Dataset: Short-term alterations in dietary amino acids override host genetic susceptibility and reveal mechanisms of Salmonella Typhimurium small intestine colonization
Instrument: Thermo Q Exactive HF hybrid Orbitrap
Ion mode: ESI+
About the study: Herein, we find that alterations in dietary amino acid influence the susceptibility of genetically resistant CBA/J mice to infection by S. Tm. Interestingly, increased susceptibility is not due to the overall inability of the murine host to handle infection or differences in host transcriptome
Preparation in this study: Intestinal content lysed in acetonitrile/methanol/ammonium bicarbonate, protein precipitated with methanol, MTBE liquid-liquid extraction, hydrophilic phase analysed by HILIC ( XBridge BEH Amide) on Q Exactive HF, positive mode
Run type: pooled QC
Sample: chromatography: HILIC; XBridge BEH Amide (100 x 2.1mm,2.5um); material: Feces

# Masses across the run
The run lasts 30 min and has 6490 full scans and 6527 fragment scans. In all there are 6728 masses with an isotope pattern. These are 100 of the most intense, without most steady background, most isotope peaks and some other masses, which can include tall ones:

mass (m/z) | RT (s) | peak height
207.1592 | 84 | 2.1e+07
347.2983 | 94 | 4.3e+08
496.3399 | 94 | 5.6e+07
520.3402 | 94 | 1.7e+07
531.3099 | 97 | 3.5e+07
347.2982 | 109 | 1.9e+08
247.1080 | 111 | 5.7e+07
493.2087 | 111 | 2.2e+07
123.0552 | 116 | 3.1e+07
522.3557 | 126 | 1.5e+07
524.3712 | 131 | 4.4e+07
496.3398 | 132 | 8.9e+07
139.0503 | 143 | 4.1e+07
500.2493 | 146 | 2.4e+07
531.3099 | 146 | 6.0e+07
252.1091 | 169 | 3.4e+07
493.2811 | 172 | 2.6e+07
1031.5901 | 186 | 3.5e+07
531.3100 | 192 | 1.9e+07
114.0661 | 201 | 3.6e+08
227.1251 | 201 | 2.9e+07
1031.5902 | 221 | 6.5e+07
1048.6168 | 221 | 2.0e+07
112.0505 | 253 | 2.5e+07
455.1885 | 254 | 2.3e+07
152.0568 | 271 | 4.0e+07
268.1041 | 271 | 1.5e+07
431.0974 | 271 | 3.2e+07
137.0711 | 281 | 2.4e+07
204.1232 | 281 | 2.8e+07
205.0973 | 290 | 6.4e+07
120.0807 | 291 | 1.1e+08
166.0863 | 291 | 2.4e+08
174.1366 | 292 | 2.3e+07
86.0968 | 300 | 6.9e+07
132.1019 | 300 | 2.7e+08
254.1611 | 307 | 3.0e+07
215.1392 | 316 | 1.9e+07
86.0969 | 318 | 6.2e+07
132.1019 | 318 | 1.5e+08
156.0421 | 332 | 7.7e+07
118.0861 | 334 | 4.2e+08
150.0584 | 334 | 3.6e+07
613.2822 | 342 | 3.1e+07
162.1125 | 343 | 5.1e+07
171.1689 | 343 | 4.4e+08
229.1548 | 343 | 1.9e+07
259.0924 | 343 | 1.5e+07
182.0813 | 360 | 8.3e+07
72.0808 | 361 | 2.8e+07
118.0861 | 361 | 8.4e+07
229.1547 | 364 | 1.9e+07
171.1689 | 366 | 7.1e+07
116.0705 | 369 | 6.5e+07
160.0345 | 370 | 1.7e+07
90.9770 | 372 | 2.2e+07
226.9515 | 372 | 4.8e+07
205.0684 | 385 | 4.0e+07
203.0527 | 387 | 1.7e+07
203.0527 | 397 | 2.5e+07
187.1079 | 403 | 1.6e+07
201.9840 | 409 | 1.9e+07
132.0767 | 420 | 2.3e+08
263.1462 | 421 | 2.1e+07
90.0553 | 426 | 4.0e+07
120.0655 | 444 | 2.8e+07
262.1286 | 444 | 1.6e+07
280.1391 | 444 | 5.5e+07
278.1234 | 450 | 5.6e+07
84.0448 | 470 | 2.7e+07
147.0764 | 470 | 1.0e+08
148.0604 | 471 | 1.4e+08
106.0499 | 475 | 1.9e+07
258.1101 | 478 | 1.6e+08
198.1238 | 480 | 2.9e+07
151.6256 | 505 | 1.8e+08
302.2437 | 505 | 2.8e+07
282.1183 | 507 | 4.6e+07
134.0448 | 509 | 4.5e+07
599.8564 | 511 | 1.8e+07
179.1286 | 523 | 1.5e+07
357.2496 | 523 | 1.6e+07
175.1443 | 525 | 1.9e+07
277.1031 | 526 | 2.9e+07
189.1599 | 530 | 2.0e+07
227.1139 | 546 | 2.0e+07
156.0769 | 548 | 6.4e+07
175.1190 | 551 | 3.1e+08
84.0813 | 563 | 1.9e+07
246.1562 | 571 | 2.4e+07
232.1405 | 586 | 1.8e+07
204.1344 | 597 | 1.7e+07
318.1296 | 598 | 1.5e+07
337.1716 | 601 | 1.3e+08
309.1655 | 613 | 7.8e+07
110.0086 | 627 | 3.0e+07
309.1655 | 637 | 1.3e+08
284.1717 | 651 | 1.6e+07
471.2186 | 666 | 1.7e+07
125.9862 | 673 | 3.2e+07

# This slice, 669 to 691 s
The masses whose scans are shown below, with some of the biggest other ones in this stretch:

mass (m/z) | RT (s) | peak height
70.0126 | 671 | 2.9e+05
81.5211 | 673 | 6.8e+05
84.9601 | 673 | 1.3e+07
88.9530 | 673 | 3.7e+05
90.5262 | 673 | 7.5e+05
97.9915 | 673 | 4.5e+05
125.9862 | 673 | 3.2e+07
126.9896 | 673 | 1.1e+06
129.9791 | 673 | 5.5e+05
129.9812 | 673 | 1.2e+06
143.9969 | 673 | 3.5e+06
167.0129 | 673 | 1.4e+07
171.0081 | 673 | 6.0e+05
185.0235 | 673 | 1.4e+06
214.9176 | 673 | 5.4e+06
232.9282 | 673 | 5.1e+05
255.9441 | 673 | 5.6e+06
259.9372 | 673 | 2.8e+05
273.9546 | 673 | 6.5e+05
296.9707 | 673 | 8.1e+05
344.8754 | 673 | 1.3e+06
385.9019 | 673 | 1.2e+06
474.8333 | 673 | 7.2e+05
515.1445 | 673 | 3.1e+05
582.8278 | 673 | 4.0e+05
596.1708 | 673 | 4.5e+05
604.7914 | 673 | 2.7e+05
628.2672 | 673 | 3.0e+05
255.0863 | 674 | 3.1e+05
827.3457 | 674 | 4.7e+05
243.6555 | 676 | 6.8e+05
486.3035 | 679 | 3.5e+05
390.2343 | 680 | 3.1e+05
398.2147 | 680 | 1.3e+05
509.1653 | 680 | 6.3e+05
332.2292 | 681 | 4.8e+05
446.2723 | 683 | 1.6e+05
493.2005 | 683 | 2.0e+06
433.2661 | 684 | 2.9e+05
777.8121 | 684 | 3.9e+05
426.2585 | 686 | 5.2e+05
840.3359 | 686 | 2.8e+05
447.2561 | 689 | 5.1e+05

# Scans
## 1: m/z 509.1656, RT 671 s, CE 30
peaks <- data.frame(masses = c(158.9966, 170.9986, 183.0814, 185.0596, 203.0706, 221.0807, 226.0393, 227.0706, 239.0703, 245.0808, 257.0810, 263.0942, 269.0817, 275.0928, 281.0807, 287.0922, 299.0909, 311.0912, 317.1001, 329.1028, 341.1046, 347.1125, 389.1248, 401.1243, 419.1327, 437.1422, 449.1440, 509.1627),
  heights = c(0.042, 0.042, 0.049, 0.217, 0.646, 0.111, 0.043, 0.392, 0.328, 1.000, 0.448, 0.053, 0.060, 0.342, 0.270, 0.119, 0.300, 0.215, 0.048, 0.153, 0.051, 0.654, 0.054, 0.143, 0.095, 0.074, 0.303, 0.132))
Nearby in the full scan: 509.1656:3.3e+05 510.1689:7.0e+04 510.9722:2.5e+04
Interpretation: Tentative composition C24H29O12+. (p = 0.78).
Annotated peaks:
- 183.0814: C13H11O+
- 185.0596: C12H9O2+
- 203.0706: C12H11O3+
- 221.0807: C12H13O4+
- 227.0706: C14H11O3+
- 239.0703: C15H11O3+
- 245.0808: C14H13O4+
- 257.0810: C15H13O4+
- 269.0817: C16H13O4+
- 281.0807: C17H13O4+
- 287.0922: C16H15O5+
- 299.0909: C17H15O5+
- 311.0912: C18H15O5+
- 329.1028: C18H17O6+
- 347.1125: C18H19O7+
- 401.1243: C21H21O8+
- 449.1440: C22H25O10+
- 509.1627: precursor

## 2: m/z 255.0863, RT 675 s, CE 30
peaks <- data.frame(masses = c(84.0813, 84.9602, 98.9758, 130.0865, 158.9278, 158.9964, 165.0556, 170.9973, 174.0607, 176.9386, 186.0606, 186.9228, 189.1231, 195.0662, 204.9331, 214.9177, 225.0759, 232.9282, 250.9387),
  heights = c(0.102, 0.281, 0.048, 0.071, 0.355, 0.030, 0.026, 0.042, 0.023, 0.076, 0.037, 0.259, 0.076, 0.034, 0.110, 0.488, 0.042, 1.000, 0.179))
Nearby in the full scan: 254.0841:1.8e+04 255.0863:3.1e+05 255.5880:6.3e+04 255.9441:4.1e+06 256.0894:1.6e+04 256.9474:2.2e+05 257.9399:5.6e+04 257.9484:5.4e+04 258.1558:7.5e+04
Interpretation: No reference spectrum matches. Formula: undetermined. By mass alone: 84.0813 C5H10N+.

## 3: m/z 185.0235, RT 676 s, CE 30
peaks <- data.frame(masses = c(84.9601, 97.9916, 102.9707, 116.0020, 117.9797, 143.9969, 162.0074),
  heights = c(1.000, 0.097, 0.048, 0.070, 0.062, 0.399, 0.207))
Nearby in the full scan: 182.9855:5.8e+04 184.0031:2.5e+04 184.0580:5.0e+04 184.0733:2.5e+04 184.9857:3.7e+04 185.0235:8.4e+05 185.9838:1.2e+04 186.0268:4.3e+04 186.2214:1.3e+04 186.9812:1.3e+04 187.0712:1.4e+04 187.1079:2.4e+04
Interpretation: Likely calcium adduct ion: CaC5H9N2O3+. (p = 0.93)

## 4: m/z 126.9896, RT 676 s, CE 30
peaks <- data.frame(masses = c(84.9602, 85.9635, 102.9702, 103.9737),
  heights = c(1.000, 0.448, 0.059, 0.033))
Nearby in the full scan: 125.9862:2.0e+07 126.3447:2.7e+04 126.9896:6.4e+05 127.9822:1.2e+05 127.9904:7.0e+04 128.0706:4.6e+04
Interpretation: Likely inorganic or metal-containing ion. (p = 0.80)

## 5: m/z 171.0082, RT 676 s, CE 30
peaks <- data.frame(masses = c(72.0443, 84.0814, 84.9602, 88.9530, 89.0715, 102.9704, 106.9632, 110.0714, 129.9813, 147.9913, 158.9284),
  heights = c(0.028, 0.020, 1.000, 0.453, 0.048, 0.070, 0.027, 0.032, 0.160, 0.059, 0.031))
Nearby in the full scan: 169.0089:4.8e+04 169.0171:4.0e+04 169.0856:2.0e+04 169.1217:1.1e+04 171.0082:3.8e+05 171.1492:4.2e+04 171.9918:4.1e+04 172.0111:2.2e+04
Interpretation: Likely inorganic or metal-containing ion. (p = 0.80)

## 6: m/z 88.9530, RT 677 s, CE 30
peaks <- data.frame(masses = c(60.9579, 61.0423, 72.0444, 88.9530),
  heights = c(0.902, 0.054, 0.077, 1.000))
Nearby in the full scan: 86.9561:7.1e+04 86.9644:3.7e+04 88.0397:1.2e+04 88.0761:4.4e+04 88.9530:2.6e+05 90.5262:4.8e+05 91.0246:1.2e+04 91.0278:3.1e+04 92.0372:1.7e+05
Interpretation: Likely inorganic or metal-containing ion. A better scan would help confirm this. (p = 0.78)

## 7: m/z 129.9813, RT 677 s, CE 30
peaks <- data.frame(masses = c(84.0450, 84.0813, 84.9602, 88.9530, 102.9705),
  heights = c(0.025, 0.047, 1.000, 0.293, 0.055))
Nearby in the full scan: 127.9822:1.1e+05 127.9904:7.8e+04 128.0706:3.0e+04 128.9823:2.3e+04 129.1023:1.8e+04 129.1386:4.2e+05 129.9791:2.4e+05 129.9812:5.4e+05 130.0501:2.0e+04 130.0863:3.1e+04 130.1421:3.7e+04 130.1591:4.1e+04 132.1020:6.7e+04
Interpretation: Likely inorganic or metal-containing ion. (p = 0.80)

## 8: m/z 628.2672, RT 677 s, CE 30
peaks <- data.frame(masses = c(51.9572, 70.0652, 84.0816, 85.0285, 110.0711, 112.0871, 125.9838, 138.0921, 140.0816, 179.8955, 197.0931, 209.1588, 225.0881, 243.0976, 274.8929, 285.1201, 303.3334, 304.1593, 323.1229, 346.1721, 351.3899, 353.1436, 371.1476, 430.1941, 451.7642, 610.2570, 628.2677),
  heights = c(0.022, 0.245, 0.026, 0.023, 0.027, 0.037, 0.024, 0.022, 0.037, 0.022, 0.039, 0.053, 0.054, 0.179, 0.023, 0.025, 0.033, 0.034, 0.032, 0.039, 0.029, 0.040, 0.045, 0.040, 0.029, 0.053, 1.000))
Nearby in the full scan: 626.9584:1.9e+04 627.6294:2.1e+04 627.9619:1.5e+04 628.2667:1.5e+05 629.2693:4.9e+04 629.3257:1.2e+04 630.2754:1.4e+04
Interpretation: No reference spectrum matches. Formula: undetermined. Precursor loses H2O to 610.2570. By mass alone: 140.0816 C6H10N3O+, 112.0871 C5H10N3+, 110.0711 C5H8N3+, 85.0285 C4H5O2+, 70.0652 C4H8N+.

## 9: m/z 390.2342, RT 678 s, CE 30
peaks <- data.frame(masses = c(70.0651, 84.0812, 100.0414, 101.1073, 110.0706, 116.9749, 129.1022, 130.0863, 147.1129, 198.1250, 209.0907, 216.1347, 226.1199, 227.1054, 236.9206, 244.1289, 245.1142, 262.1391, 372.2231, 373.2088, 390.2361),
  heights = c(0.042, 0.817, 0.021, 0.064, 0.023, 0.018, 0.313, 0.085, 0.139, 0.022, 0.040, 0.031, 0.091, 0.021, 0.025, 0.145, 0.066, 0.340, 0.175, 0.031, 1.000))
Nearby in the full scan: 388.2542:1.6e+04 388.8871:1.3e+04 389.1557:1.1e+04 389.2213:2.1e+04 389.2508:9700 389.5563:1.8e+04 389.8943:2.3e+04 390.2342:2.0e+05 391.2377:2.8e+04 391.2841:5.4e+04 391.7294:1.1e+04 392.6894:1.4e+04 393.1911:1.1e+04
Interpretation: C16H32N5O6+; most likely C16H31N5O6 as [M+H]+. No structure assigned. (p = 0.99). Likely class: Polypeptides.
Structure candidates for C16H31N5O6 [M+H]+, most likely first:
- lysylaspartyllysine, NCCCCC(N)C(=O)NC(CC(=O)O)C(=O)NC(CCCCN)C(=O)O, p=0.15
- none of these, p=0.85
Annotated peaks:
- 70.0651: C4H8N+
- 84.0812: C5H10N+
- 101.1073: C5H13N2+
- 129.1022: C6H13N2O+
- 130.0863: C6H12NO2+
- 147.1129: C6H15N2O2+
- 226.1199: C12H18O4+•
- 244.1289: C10H18N3O4+
- 245.1142: C10H17N2O5+
- 262.1391: C10H20N3O5+
- 390.2361: precursor

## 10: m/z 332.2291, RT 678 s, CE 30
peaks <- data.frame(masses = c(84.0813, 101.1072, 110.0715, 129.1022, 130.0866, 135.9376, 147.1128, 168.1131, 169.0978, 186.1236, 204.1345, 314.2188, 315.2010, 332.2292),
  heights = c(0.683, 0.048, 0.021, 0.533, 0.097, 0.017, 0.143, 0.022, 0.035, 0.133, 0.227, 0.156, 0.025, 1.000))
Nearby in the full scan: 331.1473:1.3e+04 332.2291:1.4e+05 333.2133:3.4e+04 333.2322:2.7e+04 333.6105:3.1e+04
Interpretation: [M+H]+ of C14H29N5O4; a weak lead is H-Lys-Gly-Lys-OH, NCCCCC(N)C(=O)NCC(=O)NC(CCCCN)C(=O)O or something close to it. (p = 0.53).
Annotated peaks:
- 84.0813: C5H10N+
- 101.1072: C5H13N2+
- 129.1022: C6H13N2O+
- 130.0866: C6H12NO2+
- 147.1128: C6H15N2O2+
- 169.0978: C8H13N2O2+
- 186.1236: C8H16N3O2+
- 204.1345: C8H18N3O3+
- 314.2188: C14H28N5O3+
- 332.2292: precursor

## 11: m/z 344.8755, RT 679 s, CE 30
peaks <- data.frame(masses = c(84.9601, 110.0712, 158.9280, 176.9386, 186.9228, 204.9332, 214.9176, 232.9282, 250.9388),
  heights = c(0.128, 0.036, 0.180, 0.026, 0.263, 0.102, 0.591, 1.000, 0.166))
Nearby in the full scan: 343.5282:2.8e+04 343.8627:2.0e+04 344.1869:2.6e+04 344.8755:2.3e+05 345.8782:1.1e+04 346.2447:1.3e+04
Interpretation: Likely inorganic or metal-containing ion. (p = 0.80)

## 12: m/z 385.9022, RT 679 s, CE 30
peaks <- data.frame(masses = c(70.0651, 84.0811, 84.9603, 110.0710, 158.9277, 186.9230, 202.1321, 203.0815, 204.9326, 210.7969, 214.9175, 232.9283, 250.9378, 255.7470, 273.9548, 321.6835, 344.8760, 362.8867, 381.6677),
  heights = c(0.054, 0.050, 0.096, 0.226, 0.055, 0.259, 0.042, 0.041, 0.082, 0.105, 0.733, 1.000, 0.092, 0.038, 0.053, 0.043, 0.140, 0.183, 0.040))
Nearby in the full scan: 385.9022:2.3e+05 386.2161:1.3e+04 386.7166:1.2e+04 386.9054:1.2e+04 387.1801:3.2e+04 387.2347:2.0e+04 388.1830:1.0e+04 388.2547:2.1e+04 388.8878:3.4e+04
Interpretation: Likely inorganic or metal-containing ion. (p = 0.80)

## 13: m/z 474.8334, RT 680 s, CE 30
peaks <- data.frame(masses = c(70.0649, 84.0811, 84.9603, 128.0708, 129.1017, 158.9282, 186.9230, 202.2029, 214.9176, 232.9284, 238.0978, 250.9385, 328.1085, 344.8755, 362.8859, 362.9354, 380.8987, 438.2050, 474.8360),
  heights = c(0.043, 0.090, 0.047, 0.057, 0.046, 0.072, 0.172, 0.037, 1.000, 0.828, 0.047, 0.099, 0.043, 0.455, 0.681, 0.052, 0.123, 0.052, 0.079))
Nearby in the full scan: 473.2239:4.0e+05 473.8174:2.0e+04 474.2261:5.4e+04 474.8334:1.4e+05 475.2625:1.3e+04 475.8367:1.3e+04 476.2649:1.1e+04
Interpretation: Likely inorganic or metal-containing ion. (p = 0.80)

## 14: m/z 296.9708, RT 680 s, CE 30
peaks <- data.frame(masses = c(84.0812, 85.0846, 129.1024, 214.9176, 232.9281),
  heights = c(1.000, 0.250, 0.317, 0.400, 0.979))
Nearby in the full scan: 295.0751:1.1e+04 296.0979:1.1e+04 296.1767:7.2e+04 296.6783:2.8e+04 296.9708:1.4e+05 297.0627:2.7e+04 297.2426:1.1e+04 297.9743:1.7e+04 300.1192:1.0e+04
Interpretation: Likely inorganic or metal-containing ion. A better scan would help confirm this. (p = 0.78)

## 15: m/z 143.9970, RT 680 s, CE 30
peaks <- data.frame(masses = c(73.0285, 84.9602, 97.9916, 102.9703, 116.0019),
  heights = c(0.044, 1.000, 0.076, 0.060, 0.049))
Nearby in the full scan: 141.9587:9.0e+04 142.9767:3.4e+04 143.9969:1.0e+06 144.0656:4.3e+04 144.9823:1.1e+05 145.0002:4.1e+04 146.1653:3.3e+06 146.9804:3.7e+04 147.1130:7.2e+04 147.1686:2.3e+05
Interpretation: Likely calcium adduct ion: CaC4H5N2Na+. (p = 0.80)

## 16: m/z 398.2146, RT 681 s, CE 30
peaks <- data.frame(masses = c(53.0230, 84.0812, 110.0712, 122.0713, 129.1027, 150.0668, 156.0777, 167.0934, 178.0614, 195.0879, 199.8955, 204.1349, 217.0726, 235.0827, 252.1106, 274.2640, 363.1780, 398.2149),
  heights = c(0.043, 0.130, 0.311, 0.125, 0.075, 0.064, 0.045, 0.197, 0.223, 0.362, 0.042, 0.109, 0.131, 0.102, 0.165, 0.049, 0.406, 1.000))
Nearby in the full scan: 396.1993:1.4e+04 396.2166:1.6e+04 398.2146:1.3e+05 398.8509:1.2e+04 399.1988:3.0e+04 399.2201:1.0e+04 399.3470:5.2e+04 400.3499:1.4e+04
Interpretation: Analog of glycyl-l-histidyl-l-lysine (NCCCCC(NC(=O)C(Cc1c[nH]cn1)NC(=O)CN)C(=O)O); mass difference +57.0215, +C2H3NO. (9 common, 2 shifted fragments) Likely C16H27N7O5, observed as [M+H]+. The scaffold is a hypothesis.
Annotated peaks:
- 84.0812: C5H10N+
- 110.0712: C5H8N3+
- 122.0713: C6H8N3+
- 129.1027: C6H13N2O+
- 150.0668: C7H8N3O+
- 156.0777: C6H10N3O2+
- 167.0934: C7H11N4O+
- 178.0614: C8H8N3O2+
- 195.0879: C8H11N4O2+
- 204.1349: C8H18N3O3+
- 235.0827: C10H11N4O3+
- 252.1106: C12H16N2O4+•
- 363.1780: C16H23N6O4+
- 398.2149: precursor

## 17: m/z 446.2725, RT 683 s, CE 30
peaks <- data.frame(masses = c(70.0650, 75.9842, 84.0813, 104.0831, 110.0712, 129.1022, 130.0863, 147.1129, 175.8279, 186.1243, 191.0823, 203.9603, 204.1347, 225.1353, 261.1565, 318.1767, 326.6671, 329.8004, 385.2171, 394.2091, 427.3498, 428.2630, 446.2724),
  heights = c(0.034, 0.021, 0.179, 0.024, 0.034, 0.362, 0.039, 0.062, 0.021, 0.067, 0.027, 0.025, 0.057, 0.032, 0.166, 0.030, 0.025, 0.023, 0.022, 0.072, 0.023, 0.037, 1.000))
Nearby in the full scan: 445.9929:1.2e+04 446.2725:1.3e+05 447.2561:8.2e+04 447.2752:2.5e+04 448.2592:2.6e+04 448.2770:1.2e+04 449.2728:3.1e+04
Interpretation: C18H36N7O6+; most likely C18H35N7O6 as [M+H]+. No structure assigned. (p = 0.98). Likely class: Polypeptides.
Structure candidates for C18H35N7O6 [M+H]+, most likely first:
- NCCCCC(N)C(=O)NCC(=O)NCC(=O)NCC(=O)NC(CCCCN)C(=O)O, p=0.12
- NCCCCC(N)C(=O)NCC(=O)NC(CC(N)=O)C(=O)NC(CCCCN)C(=O)O, p=0.06
- none of these, p=0.82
Annotated peaks:
- 70.0650: C4H8N+
- 84.0813: C5H10N+
- 110.0712: C5H8N3+
- 129.1022: C6H13N2O+
- 130.0863: C6H12NO2+
- 147.1129: C6H15N2O2+
- 186.1243: C8H16N3O2+
- 191.0823: C10H11N2O2+
- 204.1347: C8H18N3O3+
- 225.1353: C10H17N4O2+
- 261.1565: C10H21N4O4+
- 318.1767: C12H24N5O5+
- 428.2630: C18H34N7O5+
- 446.2724: precursor

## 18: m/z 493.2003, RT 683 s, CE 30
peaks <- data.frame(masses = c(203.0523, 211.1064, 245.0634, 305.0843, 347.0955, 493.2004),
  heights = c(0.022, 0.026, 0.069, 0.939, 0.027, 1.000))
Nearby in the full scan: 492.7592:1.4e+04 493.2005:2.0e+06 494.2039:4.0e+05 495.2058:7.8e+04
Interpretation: C18H34N2NaO12+; most likely C18H34N2O12 as [M+Na]+. No structure assigned. (p = 0.99).
Annotated peaks:
- 245.0634: C8H14NaO7+
- 305.0843: C10H18NaO9+
- 493.2004: precursor

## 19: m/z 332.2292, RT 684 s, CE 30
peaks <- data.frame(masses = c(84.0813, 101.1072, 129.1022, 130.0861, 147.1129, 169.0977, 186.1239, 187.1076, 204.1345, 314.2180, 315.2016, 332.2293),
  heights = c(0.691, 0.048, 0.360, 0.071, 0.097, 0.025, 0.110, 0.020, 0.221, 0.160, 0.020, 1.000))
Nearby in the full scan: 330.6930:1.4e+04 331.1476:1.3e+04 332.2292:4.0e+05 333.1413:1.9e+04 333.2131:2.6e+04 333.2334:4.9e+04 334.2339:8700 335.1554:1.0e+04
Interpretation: [M+H]+ of C14H29N5O4; a weak lead is H-Lys-Gly-Lys-OH, NCCCCC(N)C(=O)NCC(=O)NC(CCCCN)C(=O)O or something close to it. (p = 0.53).
Annotated peaks:
- 84.0813: C5H10N+
- 101.1072: C5H13N2+
- 129.1022: C6H13N2O+
- 130.0861: C6H12NO2+
- 147.1129: C6H15N2O2+
- 186.1239: C8H16N3O2+
- 204.1345: C8H18N3O3+
- 314.2180: C14H28N5O3+
- 332.2293: precursor

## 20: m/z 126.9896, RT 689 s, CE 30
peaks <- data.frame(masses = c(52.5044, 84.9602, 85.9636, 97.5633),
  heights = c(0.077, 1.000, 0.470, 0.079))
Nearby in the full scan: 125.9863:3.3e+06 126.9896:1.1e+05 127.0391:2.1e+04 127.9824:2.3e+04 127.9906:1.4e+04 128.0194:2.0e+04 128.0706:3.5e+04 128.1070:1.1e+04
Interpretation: Likely inorganic or metal-containing ion. (p = 0.80)

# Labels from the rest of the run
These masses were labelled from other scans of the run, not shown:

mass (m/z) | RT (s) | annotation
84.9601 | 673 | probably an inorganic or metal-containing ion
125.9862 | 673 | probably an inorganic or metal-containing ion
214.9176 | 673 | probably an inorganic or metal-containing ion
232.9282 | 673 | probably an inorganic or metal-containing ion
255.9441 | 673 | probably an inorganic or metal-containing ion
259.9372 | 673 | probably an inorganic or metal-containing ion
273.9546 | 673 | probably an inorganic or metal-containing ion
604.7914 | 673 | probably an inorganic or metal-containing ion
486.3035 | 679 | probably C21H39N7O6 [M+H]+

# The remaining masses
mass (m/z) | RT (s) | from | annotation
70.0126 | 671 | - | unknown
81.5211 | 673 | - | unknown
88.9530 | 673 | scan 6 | probably an inorganic or metal-containing ion
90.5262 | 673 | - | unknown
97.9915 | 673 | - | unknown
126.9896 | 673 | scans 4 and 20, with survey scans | probably an isotope peak of 125.9862
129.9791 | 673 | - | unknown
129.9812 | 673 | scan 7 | probably an inorganic or metal-containing ion
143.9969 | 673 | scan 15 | probably a calcium adduct ion
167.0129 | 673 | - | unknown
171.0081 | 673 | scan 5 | probably an inorganic or metal-containing ion
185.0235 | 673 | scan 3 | probably a calcium adduct ion
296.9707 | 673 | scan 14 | probably an inorganic or metal-containing ion
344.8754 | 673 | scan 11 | probably an inorganic or metal-containing ion
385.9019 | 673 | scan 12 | probably an inorganic or metal-containing ion
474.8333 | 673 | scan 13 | probably an inorganic or metal-containing ion
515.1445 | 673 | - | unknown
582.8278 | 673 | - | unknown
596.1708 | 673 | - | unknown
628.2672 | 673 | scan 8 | unknown
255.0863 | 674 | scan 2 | unknown
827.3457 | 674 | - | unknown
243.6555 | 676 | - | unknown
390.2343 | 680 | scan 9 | probably C16H31N5O6 [M+H]+
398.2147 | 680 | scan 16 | probably C16H27N7O5 [M+H]+
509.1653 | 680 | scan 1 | tentatively C24H29O12+
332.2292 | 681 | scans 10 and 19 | tentatively H-Lys-Gly-Lys-OH or an isomer, C14H29N5O4 [M+H]+
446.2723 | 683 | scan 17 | probably C18H35N7O6 [M+H]+
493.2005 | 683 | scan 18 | probably C18H34N2O12 [M+Na]+
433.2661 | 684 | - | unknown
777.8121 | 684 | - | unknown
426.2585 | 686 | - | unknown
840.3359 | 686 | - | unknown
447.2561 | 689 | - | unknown